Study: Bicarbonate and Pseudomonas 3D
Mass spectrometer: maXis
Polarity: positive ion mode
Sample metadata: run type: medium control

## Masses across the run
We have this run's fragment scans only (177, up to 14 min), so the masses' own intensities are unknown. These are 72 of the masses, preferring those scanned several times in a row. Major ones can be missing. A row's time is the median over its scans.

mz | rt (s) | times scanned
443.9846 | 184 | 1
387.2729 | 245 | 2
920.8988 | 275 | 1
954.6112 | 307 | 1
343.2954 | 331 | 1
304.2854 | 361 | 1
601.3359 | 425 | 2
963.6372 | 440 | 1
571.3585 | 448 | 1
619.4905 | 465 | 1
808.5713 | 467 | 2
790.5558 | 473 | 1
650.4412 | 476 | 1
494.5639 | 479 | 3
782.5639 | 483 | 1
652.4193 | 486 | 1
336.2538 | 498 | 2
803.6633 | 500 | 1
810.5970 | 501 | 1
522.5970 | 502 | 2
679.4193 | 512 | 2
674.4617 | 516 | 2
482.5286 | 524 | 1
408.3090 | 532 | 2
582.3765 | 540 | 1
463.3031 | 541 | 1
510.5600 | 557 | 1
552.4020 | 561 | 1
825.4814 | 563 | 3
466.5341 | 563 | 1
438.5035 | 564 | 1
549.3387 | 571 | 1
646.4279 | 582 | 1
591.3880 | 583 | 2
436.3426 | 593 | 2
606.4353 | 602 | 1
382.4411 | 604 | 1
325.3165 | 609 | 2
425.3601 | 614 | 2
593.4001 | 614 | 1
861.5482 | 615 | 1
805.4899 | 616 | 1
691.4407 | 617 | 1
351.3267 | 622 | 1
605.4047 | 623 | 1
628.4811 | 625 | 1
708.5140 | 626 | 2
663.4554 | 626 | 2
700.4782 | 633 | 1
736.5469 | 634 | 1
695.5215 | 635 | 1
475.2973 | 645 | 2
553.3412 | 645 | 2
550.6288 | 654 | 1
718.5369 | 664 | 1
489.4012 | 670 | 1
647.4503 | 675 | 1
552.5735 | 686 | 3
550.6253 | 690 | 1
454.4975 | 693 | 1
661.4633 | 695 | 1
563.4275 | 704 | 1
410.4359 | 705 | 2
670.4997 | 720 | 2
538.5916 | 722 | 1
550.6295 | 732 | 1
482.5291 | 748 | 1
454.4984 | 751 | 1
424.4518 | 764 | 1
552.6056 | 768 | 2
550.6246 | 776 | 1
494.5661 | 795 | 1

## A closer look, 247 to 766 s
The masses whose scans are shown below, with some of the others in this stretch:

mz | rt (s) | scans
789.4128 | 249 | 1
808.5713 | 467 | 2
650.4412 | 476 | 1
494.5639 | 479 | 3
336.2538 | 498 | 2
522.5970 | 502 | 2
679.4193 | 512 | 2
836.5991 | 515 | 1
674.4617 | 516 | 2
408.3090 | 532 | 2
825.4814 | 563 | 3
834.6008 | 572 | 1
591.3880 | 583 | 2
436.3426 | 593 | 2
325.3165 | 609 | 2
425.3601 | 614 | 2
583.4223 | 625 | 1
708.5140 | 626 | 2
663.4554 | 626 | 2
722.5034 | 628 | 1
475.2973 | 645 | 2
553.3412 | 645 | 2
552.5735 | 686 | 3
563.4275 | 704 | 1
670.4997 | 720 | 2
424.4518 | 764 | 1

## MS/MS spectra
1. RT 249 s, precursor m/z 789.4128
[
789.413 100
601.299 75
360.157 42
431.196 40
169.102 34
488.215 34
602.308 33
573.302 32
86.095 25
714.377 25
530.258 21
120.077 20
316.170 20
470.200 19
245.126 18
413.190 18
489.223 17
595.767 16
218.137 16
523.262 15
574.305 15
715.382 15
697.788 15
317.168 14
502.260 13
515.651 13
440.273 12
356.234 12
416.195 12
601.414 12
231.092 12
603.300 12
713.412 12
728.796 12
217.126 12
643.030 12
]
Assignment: Precursor loses C2H5NO2 to 714.377. Low-mass fragments fit 169.102 C13H13+, 86.095 C5H12N+. Possible markers: 86.095 (leucine or isoleucine immonium).

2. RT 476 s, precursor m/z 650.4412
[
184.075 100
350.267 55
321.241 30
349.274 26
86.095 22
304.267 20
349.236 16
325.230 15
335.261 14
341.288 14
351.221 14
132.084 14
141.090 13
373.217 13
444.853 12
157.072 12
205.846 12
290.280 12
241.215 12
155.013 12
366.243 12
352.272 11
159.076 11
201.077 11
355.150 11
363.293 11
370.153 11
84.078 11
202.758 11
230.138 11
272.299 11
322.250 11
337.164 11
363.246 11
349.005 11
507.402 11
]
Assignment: Tentatively the lipid PC 25:1;O (C33H64NO9P, [M+H]+). (p = 0.57).
Peak assignments: 86.095: C5H12N+; 141.090: C8H13O2+; 184.075: C12H10NO+; 201.077: C9H13O5+; 230.138: C11H20NO4+; 241.215: C15H29O2+; 321.241: C20H33O3+; 335.261: C24H33N+•; 337.164: C18H25O6+; 349.236: C21H33O4+; 349.274: C22H37O3+; 350.267: C21H36NO3+; 507.402: C31H55O5+

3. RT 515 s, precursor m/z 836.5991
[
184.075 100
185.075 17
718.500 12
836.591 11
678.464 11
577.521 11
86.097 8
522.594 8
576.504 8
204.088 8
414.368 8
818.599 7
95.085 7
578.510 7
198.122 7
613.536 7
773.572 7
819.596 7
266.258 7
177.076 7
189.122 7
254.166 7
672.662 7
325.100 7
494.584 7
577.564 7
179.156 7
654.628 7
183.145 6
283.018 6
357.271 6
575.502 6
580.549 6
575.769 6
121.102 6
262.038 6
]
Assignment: Low-mass fragments fit 121.102 C9H13+, 95.085 C7H11+, 86.097 C5H12N+.

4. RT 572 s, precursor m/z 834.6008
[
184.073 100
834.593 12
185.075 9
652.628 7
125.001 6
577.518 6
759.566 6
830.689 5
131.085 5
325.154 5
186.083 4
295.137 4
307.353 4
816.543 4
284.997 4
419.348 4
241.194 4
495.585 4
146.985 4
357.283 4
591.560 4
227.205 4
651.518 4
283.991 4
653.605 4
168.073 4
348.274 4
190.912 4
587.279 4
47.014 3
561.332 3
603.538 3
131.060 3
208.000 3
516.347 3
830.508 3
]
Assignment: C48H85NO8P+; most likely C48H84NO8P as [M+H]+. No structure assigned. (p = 0.97).
Peak assignments: 125.001: C2H6O4P+; 131.085: C10H11+; 184.073: C5H15NO4P+; 241.194: C18H25+; 325.154: C17H26O4P+; 419.348: C27H47O3+; 577.518: C37H69O4+; 759.566: C46H80O6P+ loss of C2H5NO2; 834.593: precursor

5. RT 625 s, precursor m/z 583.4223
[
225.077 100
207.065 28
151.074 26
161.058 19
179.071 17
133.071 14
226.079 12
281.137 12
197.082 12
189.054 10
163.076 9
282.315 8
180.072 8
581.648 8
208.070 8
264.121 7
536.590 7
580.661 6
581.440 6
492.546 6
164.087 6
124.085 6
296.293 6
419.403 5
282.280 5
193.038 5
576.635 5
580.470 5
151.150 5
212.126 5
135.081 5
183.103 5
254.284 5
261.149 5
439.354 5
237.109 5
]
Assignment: Best ion formula, uncertain: C33H59O8+. Another ion of the same compound would help confirm this. (p = 0.51).
Peak assignments: 135.081: C9H11O+; 151.074: C9H11O2+; 161.058: C10H9O2+; 163.076: C10H11O2+; 179.071: C10H11O3+; 189.054: C11H9O3+; 197.082: C10H13O4+; 207.065: C11H11O4+; 225.077: C11H13O5+; 261.149: C16H21O3+; 281.137: C15H21O5+; 439.354: C30H47O2+

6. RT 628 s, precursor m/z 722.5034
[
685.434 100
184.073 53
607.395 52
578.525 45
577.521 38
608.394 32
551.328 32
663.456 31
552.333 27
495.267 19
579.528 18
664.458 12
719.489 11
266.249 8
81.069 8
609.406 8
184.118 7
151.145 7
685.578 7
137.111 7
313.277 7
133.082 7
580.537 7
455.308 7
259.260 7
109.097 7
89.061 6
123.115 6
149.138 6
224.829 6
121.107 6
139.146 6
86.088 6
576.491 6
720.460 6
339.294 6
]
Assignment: Low-mass fragments fit 89.061 C4H9O2+.

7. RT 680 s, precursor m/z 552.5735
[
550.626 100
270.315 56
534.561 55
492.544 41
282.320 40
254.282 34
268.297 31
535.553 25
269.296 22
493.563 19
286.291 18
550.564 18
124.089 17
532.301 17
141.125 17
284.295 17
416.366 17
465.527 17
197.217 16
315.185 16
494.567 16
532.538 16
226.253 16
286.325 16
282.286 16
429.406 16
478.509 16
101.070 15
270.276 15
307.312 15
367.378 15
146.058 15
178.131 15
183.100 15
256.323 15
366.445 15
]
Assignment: Precursor loses H2O to 534.561. Low-mass fragments fit 101.070 C4H9N2O+.

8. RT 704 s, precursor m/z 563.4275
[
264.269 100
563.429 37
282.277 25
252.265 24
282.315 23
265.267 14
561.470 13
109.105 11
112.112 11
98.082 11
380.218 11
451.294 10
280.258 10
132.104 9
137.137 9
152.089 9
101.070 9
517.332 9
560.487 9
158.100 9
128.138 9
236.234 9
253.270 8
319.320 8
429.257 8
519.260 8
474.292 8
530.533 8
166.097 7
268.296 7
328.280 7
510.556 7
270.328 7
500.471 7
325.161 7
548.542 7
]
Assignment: Tentatively the lipid HexCer 23:1;O2 (C29H55NO8, [M+NH4]+). (p = 0.57).
Peak assignments: 101.070: C4H9N2O+; 112.112: C7H14N+; 264.269: C18H34N+; 282.277: C18H36NO+; 282.315: C19H40N+; 325.161: C12H25N2O8+; 563.429: precursor

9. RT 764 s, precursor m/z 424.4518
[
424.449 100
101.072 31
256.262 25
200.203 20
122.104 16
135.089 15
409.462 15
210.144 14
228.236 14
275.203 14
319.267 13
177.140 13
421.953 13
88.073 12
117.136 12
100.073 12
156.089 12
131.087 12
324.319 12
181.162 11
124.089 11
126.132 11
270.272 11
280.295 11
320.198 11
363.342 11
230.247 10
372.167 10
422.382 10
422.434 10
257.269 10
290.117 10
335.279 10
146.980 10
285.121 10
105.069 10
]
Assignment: Best ion formula, uncertain: C28H58NO+. A better scan would help confirm this. Much of the strong signal is not assigned to this ion.

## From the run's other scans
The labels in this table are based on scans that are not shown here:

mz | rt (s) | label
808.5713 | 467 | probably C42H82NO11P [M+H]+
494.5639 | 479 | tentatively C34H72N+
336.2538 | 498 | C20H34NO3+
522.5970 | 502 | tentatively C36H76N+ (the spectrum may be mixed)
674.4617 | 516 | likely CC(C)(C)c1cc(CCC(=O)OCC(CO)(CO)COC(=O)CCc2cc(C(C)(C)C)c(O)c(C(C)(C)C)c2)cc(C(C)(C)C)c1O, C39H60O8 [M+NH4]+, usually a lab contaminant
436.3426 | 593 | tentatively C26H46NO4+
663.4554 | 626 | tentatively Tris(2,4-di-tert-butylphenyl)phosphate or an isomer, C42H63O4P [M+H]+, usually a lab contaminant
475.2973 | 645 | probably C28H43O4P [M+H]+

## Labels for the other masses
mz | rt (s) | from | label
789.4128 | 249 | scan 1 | unassigned
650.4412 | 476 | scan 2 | tentatively PC 25:1;O, C33H64NO9P [M+H]+
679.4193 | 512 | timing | probably [M+Na]+ of the molecule that gives 674.4617 (C39H60O8), usually a lab contaminant
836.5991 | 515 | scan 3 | unassigned
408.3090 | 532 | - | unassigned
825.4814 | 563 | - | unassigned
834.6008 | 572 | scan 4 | probably C48H84NO8P [M+H]+
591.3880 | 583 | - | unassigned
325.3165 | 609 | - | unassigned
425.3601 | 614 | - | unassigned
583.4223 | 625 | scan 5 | tentatively C33H59O8+
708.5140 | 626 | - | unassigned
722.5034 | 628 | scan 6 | unassigned
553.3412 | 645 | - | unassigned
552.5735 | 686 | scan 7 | unassigned
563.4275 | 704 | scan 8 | tentatively HexCer 23:1;O2, C29H55NO8 [M+NH4]+
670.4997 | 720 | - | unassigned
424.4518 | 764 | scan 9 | tentatively C28H58NO+ (the spectrum may be mixed)

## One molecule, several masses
- At 516 s, 2 masses probably come from one molecule, likely CC(C)(C)c1cc(CCC(=O)OCC(CO)(CO)COC(=O)CCc2cc(C(C)(C)C)c(O)c(C(C)(C)C)c2)cc(C(C)(C)C)c1O (C39H60O8), usually a lab contaminant: 674.4617 [M+NH4]+ and 679.4193 [M+Na]+.